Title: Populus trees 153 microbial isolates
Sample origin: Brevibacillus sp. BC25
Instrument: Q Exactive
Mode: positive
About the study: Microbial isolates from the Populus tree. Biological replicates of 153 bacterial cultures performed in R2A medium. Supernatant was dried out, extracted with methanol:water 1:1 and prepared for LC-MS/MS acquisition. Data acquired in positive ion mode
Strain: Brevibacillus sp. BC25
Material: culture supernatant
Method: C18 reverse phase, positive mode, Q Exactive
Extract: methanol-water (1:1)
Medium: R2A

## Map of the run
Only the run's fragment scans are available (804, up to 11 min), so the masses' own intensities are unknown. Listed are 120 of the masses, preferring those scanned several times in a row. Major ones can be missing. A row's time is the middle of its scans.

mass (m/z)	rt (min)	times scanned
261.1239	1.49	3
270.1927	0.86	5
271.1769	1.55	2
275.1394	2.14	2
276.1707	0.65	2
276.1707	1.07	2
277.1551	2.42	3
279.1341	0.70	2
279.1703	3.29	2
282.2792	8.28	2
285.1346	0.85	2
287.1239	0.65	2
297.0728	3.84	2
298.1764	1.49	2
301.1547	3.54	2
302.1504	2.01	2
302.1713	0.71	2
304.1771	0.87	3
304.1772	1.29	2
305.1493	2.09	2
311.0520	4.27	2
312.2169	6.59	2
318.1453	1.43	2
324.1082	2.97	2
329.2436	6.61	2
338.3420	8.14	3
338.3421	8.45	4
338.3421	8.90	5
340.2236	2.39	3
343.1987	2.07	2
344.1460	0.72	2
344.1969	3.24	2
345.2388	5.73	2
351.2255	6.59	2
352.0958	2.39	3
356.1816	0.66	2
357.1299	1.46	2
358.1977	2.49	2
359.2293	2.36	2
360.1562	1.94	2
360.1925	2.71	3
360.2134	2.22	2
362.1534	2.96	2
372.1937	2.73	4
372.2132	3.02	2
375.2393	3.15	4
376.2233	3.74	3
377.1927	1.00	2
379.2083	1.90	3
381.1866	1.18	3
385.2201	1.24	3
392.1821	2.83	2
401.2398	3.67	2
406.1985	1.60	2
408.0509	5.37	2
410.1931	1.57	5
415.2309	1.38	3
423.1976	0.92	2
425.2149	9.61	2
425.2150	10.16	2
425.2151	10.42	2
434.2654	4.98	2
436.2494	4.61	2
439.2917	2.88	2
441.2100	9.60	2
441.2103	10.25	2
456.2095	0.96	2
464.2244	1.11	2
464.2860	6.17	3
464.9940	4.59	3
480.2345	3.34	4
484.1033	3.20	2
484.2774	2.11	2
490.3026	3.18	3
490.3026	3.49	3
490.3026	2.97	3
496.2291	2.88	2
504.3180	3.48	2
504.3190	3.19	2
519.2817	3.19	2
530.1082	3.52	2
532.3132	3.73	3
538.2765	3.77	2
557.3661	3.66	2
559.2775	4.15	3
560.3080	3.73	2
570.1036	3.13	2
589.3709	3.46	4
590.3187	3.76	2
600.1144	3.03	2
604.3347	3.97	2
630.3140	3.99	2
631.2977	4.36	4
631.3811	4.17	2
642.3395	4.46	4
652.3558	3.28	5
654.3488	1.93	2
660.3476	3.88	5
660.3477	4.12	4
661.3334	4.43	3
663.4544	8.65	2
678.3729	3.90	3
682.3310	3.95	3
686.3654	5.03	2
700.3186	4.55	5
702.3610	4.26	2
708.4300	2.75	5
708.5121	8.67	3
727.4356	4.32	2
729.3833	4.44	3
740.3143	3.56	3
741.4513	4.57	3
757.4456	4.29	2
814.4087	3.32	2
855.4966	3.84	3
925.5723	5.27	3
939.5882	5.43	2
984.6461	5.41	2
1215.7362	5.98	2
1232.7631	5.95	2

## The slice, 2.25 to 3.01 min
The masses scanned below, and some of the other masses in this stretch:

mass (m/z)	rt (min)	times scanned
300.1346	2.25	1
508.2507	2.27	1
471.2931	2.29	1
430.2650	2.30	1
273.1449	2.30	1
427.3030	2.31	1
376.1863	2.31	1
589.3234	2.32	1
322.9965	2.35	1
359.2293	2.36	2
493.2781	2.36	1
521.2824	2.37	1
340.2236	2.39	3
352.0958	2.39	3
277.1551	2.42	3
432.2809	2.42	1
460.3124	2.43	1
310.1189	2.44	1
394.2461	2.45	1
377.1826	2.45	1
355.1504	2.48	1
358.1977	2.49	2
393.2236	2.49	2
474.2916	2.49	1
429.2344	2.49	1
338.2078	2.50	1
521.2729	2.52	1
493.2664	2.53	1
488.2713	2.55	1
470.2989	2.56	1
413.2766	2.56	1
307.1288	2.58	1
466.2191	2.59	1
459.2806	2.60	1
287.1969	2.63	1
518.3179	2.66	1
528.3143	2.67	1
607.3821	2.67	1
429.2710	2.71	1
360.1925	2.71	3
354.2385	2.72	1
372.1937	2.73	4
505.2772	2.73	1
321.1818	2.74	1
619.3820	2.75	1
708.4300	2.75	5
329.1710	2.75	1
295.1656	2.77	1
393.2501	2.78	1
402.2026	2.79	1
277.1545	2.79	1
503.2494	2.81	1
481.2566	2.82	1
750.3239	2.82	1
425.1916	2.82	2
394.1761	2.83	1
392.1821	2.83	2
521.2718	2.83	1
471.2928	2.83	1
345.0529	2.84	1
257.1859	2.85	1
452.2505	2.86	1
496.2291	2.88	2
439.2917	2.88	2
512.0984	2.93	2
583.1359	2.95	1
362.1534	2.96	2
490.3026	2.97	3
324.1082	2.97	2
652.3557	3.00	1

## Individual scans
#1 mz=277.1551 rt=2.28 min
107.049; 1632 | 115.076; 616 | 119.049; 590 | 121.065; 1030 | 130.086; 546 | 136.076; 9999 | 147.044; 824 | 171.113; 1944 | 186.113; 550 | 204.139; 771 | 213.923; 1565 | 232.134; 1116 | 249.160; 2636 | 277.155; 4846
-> Likely Cyclo(Tyr-Leu), CC(C)CC1NC(=O)C(Cc2ccc(O)cc2)NC1=O or a close isomer (C15H20N2O3, [M+H]+). Class: Carboxylic acids and derivatives.
Fragment ions: m/z 277.155 precursor | m/z 249.160 C14H21N2O2+ | m/z 232.134 C14H18NO2+ | m/z 204.139 C13H18NO+ | m/z 186.113 C9H16NO3+ | m/z 171.113 C8H15N2O2+ | m/z 147.044 C9H7O2+ | m/z 136.076 C8H10NO+ | m/z 130.086 C6H12NO2+ | m/z 121.065 C8H9O+ | m/z 119.049 C8H7O+ | m/z 115.076 C6H11O2+ | m/z 107.049 C7H7O+
Candidates for C15H20N2O3 [M+H]+, with the chance of each: Cyclo(Tyr-Leu), CC(C)CC1NC(=O)C(Cc2ccc(O)cc2)NC1=O 0.49 | CCC(C)C1NC(=O)C(Cc2ccc(O)cc2)NC1=O 0.15 | other 0.36

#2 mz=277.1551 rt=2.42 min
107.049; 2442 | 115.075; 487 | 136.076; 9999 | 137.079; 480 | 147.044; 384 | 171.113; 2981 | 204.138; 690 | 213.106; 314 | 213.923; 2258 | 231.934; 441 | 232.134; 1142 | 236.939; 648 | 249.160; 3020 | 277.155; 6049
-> Ion formula C15H21N2O3+; adduct and structure open. Class: Carboxylic acids and derivatives.
Fragment ions: m/z 277.155 precursor | m/z 249.160 C14H21N2O2+ | m/z 232.134 C14H18NO2+ | m/z 204.138 C13H18NO+ | m/z 171.113 C8H15N2O2+ | m/z 136.076 C8H10NO+ | m/z 115.075 C6H11O2+ | m/z 107.049 C7H7O+

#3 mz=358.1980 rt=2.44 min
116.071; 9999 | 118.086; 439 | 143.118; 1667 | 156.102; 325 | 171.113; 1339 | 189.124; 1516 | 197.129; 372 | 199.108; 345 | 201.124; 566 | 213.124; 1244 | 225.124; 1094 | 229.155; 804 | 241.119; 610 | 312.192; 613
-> Likely formula C16H27N3O6 ([M+H]+, ion C16H28N3O6+). Class: Carboxylic acids and derivatives.
Fragment ions: m/z 312.192 C15H26N3O4+ | m/z 241.119 C11H17N2O4+ | m/z 229.155 C11H21N2O3+ | m/z 225.124 C11H17N2O3+ | m/z 213.124 C10H17N2O3+ | m/z 201.124 C9H17N2O3+ | m/z 189.124 C8H17N2O3+ | m/z 171.113 C8H15N2O2+ | m/z 143.118 C7H15N2O+ | m/z 118.086 C5H12NO2+ | m/z 116.071 C5H10NO2+

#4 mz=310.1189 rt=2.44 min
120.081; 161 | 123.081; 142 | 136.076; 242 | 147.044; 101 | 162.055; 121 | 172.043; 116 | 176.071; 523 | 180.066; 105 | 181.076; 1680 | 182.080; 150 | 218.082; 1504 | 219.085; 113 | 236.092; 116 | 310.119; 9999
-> Best ion formula, uncertain: C17H16N3O3+. This scan alone may not settle the call.
Fragment ions: m/z 310.119 precursor | m/z 218.082 C12H12NO3+ | m/z 181.076 C12H9N2+ | m/z 180.066 C9H10NO3+ | m/z 176.071 C10H10NO2+ | m/z 162.055 C9H8NO2+ | m/z 147.044 C9H7O2+ | m/z 136.076 C8H10NO+ | m/z 123.081 C8H11O+

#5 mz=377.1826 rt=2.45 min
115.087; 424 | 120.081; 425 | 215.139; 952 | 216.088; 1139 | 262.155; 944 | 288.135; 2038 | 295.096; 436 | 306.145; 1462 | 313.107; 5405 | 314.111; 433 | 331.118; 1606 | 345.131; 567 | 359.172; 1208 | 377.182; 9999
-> Best ion formula, uncertain: C18H25N4O5+.

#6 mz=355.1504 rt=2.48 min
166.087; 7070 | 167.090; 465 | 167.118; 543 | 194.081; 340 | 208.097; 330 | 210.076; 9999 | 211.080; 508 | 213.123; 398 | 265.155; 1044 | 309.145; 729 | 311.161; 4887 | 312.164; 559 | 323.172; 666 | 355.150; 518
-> Likely formula C16H22N2O7 ([M+H]+, ion C16H23N2O7+). Class: Carboxylic acids and derivatives.
Fragment ions: m/z 355.150 precursor | m/z 311.161 C15H23N2O5+ | m/z 309.145 C15H21N2O5+ | m/z 265.155 C14H21N2O3+ | m/z 210.076 C10H12NO4+ | m/z 167.118 C9H15N2O+ | m/z 166.087 C9H12NO2+

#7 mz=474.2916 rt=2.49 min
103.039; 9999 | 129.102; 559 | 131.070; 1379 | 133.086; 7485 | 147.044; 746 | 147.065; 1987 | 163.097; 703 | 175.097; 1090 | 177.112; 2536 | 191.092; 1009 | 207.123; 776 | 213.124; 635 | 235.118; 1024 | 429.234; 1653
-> Likely formula C20H40O11 ([M+NH4]+, ion C20H44NO11+). Class: Carboxylic acids and derivatives.
Fragment ions: m/z 429.234 C18H37O11+ | m/z 235.118 C10H19O6+ | m/z 207.123 C9H19O5+ | m/z 191.092 C8H15O5+ | m/z 177.112 C8H17O4+ | m/z 175.097 C8H15O4+ | m/z 163.097 C7H15O4+ | m/z 147.065 C6H11O4+ | m/z 147.044 C9H7O2+ | m/z 133.086 C6H13O3+ | m/z 131.070 C6H11O3+ | m/z 103.039 C4H7O3+

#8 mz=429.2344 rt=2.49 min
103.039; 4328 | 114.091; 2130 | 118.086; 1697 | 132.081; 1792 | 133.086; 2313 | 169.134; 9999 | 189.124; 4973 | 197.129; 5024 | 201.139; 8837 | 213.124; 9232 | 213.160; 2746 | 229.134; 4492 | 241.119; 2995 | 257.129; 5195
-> Best ion formula, uncertain: C19H33N4O7+.
Fragment ions: m/z 241.119 C11H17N2O4+ | m/z 229.134 C14H17N2O+ | m/z 213.160 C11H21N2O2+ | m/z 213.124 C10H17N2O3+ | m/z 201.139 C13H17N2+ | m/z 197.129 C10H17N2O2+ | m/z 189.124 C8H17N2O3+ | m/z 169.134 C9H17N2O+ | m/z 133.086 C6H13O3+ | m/z 132.081 C9H10N+ | m/z 118.086 C5H12NO2+ | m/z 114.091 C6H12NO+ | m/z 103.039 C4H7O3+

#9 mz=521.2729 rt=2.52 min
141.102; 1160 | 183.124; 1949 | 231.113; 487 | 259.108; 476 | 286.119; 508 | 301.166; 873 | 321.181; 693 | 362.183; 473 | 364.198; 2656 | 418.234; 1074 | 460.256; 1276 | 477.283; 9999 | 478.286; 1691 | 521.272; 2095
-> Best ion formula, uncertain: C24H37N6O7+.
Fragment ions: m/z 521.272 precursor | m/z 477.283 C23H37N6O5+ | m/z 460.256 C23H34N5O5+ | m/z 418.234 C22H32N3O5+ | m/z 364.198 C17H26N5O4+ | m/z 362.183 C17H24N5O4+ | m/z 321.181 C17H25N2O4+ | m/z 301.166 C16H21N4O2+ | m/z 286.119 C15H16N3O3+ | m/z 259.108 C14H15N2O3+ | m/z 231.113 C13H15N2O2+ | m/z 183.124 C8H15N4O+ | m/z 141.102 C7H13N2O+

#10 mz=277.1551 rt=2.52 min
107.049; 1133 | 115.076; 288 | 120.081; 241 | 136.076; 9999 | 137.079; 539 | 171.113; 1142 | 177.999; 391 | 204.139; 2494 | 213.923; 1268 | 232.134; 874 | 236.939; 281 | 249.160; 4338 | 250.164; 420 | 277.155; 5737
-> Ion formula C15H21N2O3+; adduct and structure open. Class: Carboxylic acids and derivatives.
Fragment ions: m/z 277.155 precursor | m/z 249.160 C14H21N2O2+ | m/z 232.134 C14H18NO2+ | m/z 204.139 C13H18NO+ | m/z 171.113 C8H15N2O2+ | m/z 136.076 C8H10NO+ | m/z 107.049 C7H7O+

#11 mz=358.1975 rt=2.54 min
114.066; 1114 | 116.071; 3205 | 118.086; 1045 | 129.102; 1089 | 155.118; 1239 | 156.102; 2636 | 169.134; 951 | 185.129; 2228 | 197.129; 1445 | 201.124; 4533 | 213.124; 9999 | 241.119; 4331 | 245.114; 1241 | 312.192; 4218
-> Likely formula C16H27N3O6 ([M+H]+, ion C16H28N3O6+).
Fragment ions: m/z 312.192 C15H26N3O4+ | m/z 245.114 C10H17N2O5+ | m/z 241.119 C11H17N2O4+ | m/z 213.124 C10H17N2O3+ | m/z 201.124 C9H17N2O3+ | m/z 197.129 C10H17N2O2+ | m/z 185.129 C9H17N2O2+ | m/z 169.134 C9H17N2O+ | m/z 156.102 C8H14NO2+ | m/z 155.118 C8H15N2O+ | m/z 129.102 C6H13N2O+ | m/z 118.086 C5H12NO2+ | m/z 116.071 C5H10NO2+ | m/z 114.066 C4H8N3O+

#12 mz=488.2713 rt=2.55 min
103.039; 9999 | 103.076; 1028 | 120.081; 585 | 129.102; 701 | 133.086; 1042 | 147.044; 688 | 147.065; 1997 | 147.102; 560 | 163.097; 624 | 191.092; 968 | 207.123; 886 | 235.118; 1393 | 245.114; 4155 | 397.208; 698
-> Likely formula C20H38O12 ([M+NH4]+, ion C20H42NO12+). Class: Carboxylic acids and derivatives.
Fragment ions: m/z 397.208 C17H33O10+ | m/z 235.118 C10H19O6+ | m/z 207.123 C9H19O5+ | m/z 191.092 C8H15O5+ | m/z 163.097 C7H15O4+ | m/z 147.102 C7H15O3+ | m/z 147.065 C6H11O4+ | m/z 147.044 C9H7O2+ | m/z 133.086 C6H13O3+ | m/z 103.076 C5H11O2+ | m/z 103.039 C4H7O3+
Candidates for C20H38O12 [M+NH4]+, with the chance of each: CCOC(=O)COCCOCCOCCOCCOCCOCCOCCOCC(=O)O (in silico) 0.15 | COC(=O)CCOCCOCCOCCOCCOCCOCCOCCOCC(=O)O 0.13 | COC(=O)COCCOCCOCCOCCOCCOCCOCCOCC(=O)OC 0.04 | CC(=O)OCCOCCOCCOCCOCCOCCOCCOCCOCC(=O)O 0.03 | other 0.65

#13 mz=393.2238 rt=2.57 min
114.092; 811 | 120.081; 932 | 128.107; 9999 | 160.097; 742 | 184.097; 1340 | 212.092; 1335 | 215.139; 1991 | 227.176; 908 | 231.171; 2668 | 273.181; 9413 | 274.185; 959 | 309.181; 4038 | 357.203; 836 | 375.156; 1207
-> Best ion formula, uncertain: C17H33N2O8+.
Fragment ions: m/z 357.203 C17H29N2O6+ | m/z 309.181 C16H25N2O4+ | m/z 273.181 C13H25N2O4+ | m/z 231.171 C11H23N2O3+ | m/z 227.176 C12H23N2O2+ | m/z 215.139 C10H19N2O3+ | m/z 212.092 C10H14NO4+ | m/z 184.097 C9H14NO3+ | m/z 160.097 C7H14NO3+ | m/z 128.107 C7H14NO+ | m/z 114.092 C6H12NO+

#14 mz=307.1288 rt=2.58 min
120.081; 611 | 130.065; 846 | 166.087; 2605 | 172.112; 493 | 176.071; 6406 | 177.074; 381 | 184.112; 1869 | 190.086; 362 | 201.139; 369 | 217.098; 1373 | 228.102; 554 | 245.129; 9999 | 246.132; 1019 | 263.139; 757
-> Likely formula C15H18N2O5 ([M+H]+, ion C15H19N2O5+).
Fragment ions: m/z 263.139 C14H19N2O3+ | m/z 245.129 C14H17N2O2+ | m/z 228.102 C14H14NO2+ | m/z 217.098 C12H13N2O2+ | m/z 184.112 C13H14N+ | m/z 176.071 C10H10NO2+ | m/z 172.112 C12H14N+ | m/z 166.087 C9H12NO2+ | m/z 130.065 C9H8N+
Candidates for C15H18N2O5 [M+H]+, with the chance of each: O=C(O)C(Cc1ccccc1)NC(=O)C1CCCN1C(=O)O 0.27 | Carbobenzoxyglycyl-proline, O=C(NCC(=O)N1CCCC1C(=O)O)OCc1ccccc1 0.06 | other 0.67

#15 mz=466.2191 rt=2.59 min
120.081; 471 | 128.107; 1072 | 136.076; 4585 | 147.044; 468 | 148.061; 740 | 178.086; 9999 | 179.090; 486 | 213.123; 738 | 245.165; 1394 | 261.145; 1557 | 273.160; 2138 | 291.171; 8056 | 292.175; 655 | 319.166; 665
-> Likely formula C22H31N3O8 ([M+H]+, ion C22H32N3O8+). Class: Polypeptides.
Fragment ions: m/z 319.166 C17H23N2O4+ | m/z 291.171 C16H23N2O3+ | m/z 273.160 C16H21N2O2+ | m/z 261.145 C11H21N2O5+ | m/z 245.165 C15H21N2O+ | m/z 213.123 C10H17N2O3+ | m/z 178.086 C10H12NO2+ | m/z 148.061 C5H10NO4+ | m/z 147.044 C9H7O2+ | m/z 136.076 C8H10NO+ | m/z 128.107 C7H14NO+

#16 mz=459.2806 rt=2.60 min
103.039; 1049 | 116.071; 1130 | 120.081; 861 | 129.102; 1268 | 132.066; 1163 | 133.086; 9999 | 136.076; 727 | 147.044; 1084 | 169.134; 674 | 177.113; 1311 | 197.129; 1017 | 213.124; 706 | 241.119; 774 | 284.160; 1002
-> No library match. No formula scored well. Low-mass fragments fit 169.134 C9H17N2O+, 136.076 C8H10NO+, 133.086 C6H13O3+, 132.066 C5H10NO3+, 129.102 C6H13N2O+, 116.071 C5H10NO2+, 103.039 C4H7O3+.

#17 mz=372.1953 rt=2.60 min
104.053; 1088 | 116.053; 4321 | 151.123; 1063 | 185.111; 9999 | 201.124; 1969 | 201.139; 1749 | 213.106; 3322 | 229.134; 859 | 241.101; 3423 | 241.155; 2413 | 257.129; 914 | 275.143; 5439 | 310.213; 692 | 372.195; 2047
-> Likely formula C17H29N3O4S ([M+H]+, ion C17H30N3O4S+). This scan alone may not settle the call.
Fragment ions: m/z 372.195 precursor | m/z 310.213 C16H28N3O3+ | m/z 275.143 C12H23N2O3S+ | m/z 257.129 C15H17N2O2+ | m/z 241.155 C12H21N2O3+ | m/z 241.101 C11H17N2O2S+ | m/z 229.134 C14H17N2O+ | m/z 213.106 C10H17N2OS+ | m/z 201.139 C13H17N2+ | m/z 201.124 C9H17N2O3+ | m/z 185.111 C9H17N2S+ | m/z 151.123 C9H15N2+ | m/z 116.053 C5H10NS+ | m/z 104.053 C4H10NS+

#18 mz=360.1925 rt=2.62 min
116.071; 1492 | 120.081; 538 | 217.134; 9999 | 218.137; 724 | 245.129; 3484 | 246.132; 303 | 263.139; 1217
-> Likely Pro-Phe-Pro, O=C(NC(Cc1ccccc1)C(=O)N1CCCC1C(=O)O)C1CCCN1 or a close isomer (C19H25N3O4, [M+H]+). Class: Polypeptides.
Fragment ions: m/z 263.139 C14H19N2O3+ | m/z 245.129 C14H17N2O2+ | m/z 217.134 C13H17N2O+ | m/z 116.071 C5H10NO2+

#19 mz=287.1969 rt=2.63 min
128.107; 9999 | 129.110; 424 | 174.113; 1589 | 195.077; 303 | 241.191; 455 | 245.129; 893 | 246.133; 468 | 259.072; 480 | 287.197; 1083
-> Likely formula C14H26N2O4 ([M+H]+, ion C14H27N2O4+). Class: Carboxylic acids and derivatives.
Fragment ions: m/z 287.197 precursor | m/z 241.191 C13H25N2O2+ | m/z 174.113 C8H16NO3+ | m/z 128.107 C7H14NO+

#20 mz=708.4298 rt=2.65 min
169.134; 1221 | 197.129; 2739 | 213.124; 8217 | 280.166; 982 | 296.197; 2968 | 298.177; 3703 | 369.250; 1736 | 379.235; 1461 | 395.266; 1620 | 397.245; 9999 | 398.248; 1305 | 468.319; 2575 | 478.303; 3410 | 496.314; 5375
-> Likely CC(C)C(NC(=O)C(NC(=O)C1CCCN1C(=O)C(N)C(C)O)C(C)C)C(=O)NC(C(=O)N1CCCC1C(=O)N1CCCC1C(=O)O)C(C)C or a close isomer (C34H57N7O9, [M+H]+). Class: Polypeptides.
Fragment ions: m/z 496.314 C24H42N5O6+ | m/z 395.266 C20H35N4O4+ | m/z 369.250 C18H33N4O4+ | m/z 296.197 C15H26N3O3+ | m/z 280.166 C14H22N3O3+ | m/z 213.124 C10H17N2O3+ | m/z 197.129 C10H17N2O2+ | m/z 169.134 C9H17N2O+

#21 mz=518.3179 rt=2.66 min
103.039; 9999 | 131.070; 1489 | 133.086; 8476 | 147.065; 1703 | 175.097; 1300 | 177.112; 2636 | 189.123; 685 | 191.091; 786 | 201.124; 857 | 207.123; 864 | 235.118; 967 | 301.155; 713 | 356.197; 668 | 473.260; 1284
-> Likely formula C22H44O12 ([M+NH4]+, ion C22H48NO12+).
Fragment ions: m/z 473.260 C20H41O12+ | m/z 235.118 C10H19O6+ | m/z 207.123 C9H19O5+ | m/z 191.091 C8H15O5+ | m/z 177.112 C8H17O4+ | m/z 175.097 C8H15O4+ | m/z 147.065 C6H11O4+ | m/z 133.086 C6H13O3+ | m/z 131.070 C6H11O3+ | m/z 103.039 C4H7O3+
Candidates for C22H44O12 [M+NH4]+, with the chance of each: CCOC(=O)COCCOCCOCCOCCOCCOCCOCCOCCOCCO (in silico) 0.12 | other 0.88

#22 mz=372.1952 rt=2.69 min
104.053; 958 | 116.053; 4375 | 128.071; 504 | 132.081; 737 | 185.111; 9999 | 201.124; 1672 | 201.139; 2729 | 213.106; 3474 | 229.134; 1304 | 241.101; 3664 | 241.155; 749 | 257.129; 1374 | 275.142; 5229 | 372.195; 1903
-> Likely formula C17H29N3O4S ([M+H]+, ion C17H30N3O4S+). This scan alone may not settle the call.
Fragment ions: m/z 372.195 precursor | m/z 275.142 C12H23N2O3S+ | m/z 257.129 C15H17N2O2+ | m/z 241.155 C12H21N2O3+ | m/z 241.101 C11H17N2O2S+ | m/z 229.134 C14H17N2O+ | m/z 213.106 C10H17N2OS+ | m/z 201.139 C13H17N2+ | m/z 201.124 C9H17N2O3+ | m/z 185.111 C9H17N2S+ | m/z 132.081 C9H10N+ | m/z 128.071 C6H10NO2+ | m/z 116.053 C5H10NS+ | m/z 104.053 C4H10NS+

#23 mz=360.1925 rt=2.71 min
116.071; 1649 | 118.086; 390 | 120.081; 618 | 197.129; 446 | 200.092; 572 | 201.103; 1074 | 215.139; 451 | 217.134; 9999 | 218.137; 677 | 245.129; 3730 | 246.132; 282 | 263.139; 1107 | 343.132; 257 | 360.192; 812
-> Likely Pro-Phe-Pro, O=C(NC(Cc1ccccc1)C(=O)N1CCCC1C(=O)O)C1CCCN1 or a close isomer (C19H25N3O4, [M+H]+). Class: Polypeptides.
Fragment ions: m/z 360.192 precursor | m/z 263.139 C14H19N2O3+ | m/z 245.129 C14H17N2O2+ | m/z 217.134 C13H17N2O+ | m/z 215.139 C10H19N2O3+ | m/z 201.103 C12H13N2O+ | m/z 200.092 C9H14NO4+ | m/z 197.129 C10H17N2O2+ | m/z 116.071 C5H10NO2+

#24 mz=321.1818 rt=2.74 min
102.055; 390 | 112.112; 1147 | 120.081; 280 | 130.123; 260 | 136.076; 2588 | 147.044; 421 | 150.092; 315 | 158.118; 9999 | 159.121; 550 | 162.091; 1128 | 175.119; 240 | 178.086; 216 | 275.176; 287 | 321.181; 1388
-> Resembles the [M+H]+ spectrum of tyrosyl-proline (NC(Cc1ccc(O)cc1)C(=O)N1CCCC1C(=O)O, m/z 279.1339); the precursor differs by +C3H6. That gives C17H24N2O4 ([M+H]+). Treat the relationship as a lead only.
Fragment ions: m/z 321.181 precursor | m/z 158.118 C8H16NO2+ | m/z 147.044 C9H7O2+ | m/z 136.076 C8H10NO+ | m/z 112.112 C7H14N+

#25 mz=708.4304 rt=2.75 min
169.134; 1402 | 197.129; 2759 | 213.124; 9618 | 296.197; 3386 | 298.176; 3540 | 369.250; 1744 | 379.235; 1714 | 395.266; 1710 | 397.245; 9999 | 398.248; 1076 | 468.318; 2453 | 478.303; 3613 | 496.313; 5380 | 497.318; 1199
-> Likely CC(C)C(NC(=O)C(NC(=O)C1CCCN1C(=O)C(N)C(C)O)C(C)C)C(=O)NC(C(=O)N1CCCC1C(=O)N1CCCC1C(=O)O)C(C)C or a close isomer (C34H57N7O9, [M+H]+). Class: Polypeptides.
Fragment ions: m/z 496.313 C24H42N5O6+ | m/z 395.266 C20H35N4O4+ | m/z 379.235 C19H31N4O4+ | m/z 369.250 C18H33N4O4+ | m/z 298.176 C14H24N3O4+ | m/z 296.197 C15H26N3O3+ | m/z 213.124 C10H17N2O3+ | m/z 197.129 C10H17N2O2+ | m/z 169.134 C9H17N2O+

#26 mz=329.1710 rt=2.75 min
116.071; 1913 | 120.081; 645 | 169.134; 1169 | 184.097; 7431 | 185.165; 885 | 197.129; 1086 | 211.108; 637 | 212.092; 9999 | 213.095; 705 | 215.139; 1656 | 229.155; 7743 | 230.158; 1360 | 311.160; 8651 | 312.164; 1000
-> Likely formula C15H24N2O6 ([M+H]+, ion C15H25N2O6+). Class: Carboxylic acids and derivatives.
Fragment ions: m/z 311.160 C15H23N2O5+ | m/z 229.155 C11H21N2O3+ | m/z 215.139 C10H19N2O3+ | m/z 212.092 C10H14NO4+ | m/z 211.108 C10H15N2O3+ | m/z 197.129 C10H17N2O2+ | m/z 185.165 C10H21N2O+ | m/z 184.097 C9H14NO3+ | m/z 169.134 C9H17N2O+ | m/z 116.071 C5H10NO2+

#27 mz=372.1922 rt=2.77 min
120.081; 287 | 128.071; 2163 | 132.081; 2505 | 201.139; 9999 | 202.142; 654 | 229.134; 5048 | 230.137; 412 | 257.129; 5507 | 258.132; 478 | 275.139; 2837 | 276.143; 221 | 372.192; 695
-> Likely formula C20H25N3O4 ([M+H]+, ion C20H26N3O4+).
Fragment ions: m/z 372.192 precursor | m/z 275.139 C15H19N2O3+ | m/z 257.129 C15H17N2O2+ | m/z 229.134 C14H17N2O+ | m/z 201.139 C13H17N2+ | m/z 132.081 C9H10N+ | m/z 128.071 C6H10NO2+

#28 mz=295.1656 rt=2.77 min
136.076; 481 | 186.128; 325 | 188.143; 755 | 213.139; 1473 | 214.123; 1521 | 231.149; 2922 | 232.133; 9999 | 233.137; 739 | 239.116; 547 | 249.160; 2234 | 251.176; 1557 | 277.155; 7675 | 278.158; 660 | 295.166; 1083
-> Ion formula C15H23N2O4+; adduct and structure open.
Fragment ions: m/z 295.166 precursor | m/z 277.155 C15H21N2O3+ | m/z 251.176 C14H23N2O2+ | m/z 249.160 C14H21N2O2+ | m/z 232.133 C14H18NO2+ | m/z 231.149 C14H19N2O+ | m/z 214.123 C14H16NO+ | m/z 213.139 C14H17N2+ | m/z 188.143 C13H18N+ | m/z 136.076 C8H10NO+

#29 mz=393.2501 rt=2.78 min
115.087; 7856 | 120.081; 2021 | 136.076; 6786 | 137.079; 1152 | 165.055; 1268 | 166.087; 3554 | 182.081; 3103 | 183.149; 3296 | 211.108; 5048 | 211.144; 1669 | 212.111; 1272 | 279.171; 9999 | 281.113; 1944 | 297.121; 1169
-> Likely formula C20H32N4O4 ([M+H]+, ion C20H33N4O4+).
Fragment ions: m/z 279.171 C15H23N2O3+ | m/z 211.144 C11H19N2O2+ | m/z 211.108 C10H15N2O3+ | m/z 183.149 C10H19N2O+ | m/z 182.081 C9H12NO3+ | m/z 166.087 C9H12NO2+ | m/z 165.055 C9H9O3+ | m/z 136.076 C8H10NO+ | m/z 115.087 C5H11N2O+

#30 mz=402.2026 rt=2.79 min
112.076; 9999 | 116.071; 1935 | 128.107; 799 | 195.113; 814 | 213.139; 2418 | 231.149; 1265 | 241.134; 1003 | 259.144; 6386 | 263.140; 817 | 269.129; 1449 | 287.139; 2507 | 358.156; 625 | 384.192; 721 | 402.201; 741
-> Likely formula C21H27N3O5 ([M+H]+, ion C21H28N3O5+).
Fragment ions: m/z 402.201 precursor | m/z 384.192 C21H26N3O4+ | m/z 287.139 C16H19N2O3+ | m/z 269.129 C16H17N2O2+ | m/z 263.140 C14H19N2O3+ | m/z 259.144 C15H19N2O2+ | m/z 241.134 C15H17N2O+ | m/z 231.149 C14H19N2O+ | m/z 213.139 C14H17N2+ | m/z 195.113 C10H15N2O2+ | m/z 128.107 C7H14NO+ | m/z 116.071 C5H10NO2+ | m/z 112.076 C6H10NO+

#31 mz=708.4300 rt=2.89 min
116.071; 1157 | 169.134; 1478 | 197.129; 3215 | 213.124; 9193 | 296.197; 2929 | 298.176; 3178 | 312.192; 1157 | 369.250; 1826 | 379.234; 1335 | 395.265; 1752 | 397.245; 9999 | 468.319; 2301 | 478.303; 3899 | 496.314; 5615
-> Likely CC(C)C(NC(=O)C(NC(=O)C1CCCN1C(=O)C(N)C(C)O)C(C)C)C(=O)NC(C(=O)N1CCCC1C(=O)N1CCCC1C(=O)O)C(C)C or a close isomer (C34H57N7O9, [M+H]+). Class: Polypeptides.
Fragment ions: m/z 496.314 C24H42N5O6+ | m/z 312.192 C15H26N3O4+ | m/z 298.176 C14H24N3O4+ | m/z 296.197 C15H26N3O3+ | m/z 213.124 C10H17N2O3+ | m/z 197.129 C10H17N2O2+ | m/z 169.134 C9H17N2O+ | m/z 116.071 C5H10NO2+

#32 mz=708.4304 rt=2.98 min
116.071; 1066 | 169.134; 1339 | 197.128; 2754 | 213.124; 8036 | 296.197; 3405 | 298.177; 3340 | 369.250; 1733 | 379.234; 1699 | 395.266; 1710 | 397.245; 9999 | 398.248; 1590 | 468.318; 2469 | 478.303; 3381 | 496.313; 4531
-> Likely CC(C)C(NC(=O)C(NC(=O)C1CCCN1C(=O)C(N)C(C)O)C(C)C)C(=O)NC(C(=O)N1CCCC1C(=O)N1CCCC1C(=O)O)C(C)C or a close isomer (C34H57N7O9, [M+H]+). Class: Polypeptides.
Fragment ions: m/z 496.313 C24H42N5O6+ | m/z 369.250 C18H33N4O4+ | m/z 296.197 C15H26N3O3+ | m/z 213.124 C10H17N2O3+ | m/z 197.128 C10H17N2O2+ | m/z 169.134 C9H17N2O+ | m/z 116.071 C5H10NO2+

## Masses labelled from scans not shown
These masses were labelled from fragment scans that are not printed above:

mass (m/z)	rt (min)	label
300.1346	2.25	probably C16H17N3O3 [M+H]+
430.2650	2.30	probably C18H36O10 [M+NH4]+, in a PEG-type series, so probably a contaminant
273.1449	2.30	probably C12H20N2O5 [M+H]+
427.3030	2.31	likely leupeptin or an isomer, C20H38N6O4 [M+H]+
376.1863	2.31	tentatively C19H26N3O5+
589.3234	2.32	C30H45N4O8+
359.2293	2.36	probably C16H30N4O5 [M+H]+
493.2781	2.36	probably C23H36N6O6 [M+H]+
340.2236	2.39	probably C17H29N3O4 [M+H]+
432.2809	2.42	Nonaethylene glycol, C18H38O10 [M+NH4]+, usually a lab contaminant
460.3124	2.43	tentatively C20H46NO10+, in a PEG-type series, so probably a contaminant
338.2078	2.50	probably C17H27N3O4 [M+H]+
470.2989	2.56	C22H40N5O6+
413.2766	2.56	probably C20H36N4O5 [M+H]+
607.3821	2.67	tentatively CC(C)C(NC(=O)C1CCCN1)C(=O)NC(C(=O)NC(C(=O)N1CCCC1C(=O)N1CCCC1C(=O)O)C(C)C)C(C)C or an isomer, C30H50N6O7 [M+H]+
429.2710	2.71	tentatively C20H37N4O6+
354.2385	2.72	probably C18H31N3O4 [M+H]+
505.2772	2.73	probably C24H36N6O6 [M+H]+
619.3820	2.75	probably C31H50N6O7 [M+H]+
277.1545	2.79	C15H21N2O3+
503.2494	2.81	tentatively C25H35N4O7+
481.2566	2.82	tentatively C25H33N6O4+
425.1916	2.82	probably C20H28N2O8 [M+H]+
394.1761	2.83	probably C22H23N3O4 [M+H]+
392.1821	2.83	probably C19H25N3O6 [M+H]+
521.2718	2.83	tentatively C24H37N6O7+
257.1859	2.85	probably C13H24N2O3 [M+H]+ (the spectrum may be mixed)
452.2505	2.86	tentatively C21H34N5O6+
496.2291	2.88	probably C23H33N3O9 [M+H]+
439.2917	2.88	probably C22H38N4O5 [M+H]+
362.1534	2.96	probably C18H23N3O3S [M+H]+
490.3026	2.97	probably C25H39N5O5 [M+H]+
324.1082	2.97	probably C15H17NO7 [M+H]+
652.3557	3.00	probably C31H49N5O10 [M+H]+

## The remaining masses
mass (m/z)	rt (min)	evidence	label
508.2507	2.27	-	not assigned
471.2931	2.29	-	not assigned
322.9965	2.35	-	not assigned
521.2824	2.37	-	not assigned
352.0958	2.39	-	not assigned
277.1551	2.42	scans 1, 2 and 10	likely Cyclo(Tyr-Leu) or an isomer, C15H20N2O3 [M+H]+
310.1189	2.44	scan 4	tentatively C17H16N3O3+
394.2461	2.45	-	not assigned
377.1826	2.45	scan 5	tentatively C18H25N4O5+
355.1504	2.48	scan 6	probably C16H22N2O7 [M+H]+
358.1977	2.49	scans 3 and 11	probably C16H27N3O6 [M+H]+
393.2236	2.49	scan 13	tentatively C17H33N2O8+
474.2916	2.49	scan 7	probably C20H40O11 [M+NH4]+, in a PEG-type series, so probably a contaminant
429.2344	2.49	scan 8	tentatively C19H33N4O7+
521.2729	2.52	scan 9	tentatively C24H37N6O7+
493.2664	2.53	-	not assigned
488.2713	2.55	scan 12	probably C20H38O12 [M+NH4]+
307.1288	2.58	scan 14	probably C15H18N2O5 [M+H]+
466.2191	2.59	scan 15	probably C22H31N3O8 [M+H]+
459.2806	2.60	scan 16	not assigned
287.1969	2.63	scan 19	probably C14H26N2O4 [M+H]+
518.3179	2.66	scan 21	probably C22H44O12 [M+NH4]+, in a PEG-type series, so probably a contaminant
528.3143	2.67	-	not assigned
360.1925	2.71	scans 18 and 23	likely Pro-Phe-Pro or an isomer, C19H25N3O4 [M+H]+
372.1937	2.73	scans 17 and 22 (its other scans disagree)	probably C17H29N3O4S [M+H]+
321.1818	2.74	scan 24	probably C17H24N2O4 [M+H]+
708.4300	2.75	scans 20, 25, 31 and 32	likely CC(C)C(NC(=O)C(NC(=O)C1CCCN1C(=O)C(N)C(C)O)C(C)C)C(=O)NC(C(=O)N1CCCC1C(=O)N1CCCC1C(=O)O)C(C)C or an isomer, C34H57N7O9 [M+H]+
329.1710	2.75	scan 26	probably C15H24N2O6 [M+H]+
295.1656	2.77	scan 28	C15H23N2O4+
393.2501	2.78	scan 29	probably C20H32N4O4 [M+H]+
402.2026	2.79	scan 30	probably C21H27N3O5 [M+H]+
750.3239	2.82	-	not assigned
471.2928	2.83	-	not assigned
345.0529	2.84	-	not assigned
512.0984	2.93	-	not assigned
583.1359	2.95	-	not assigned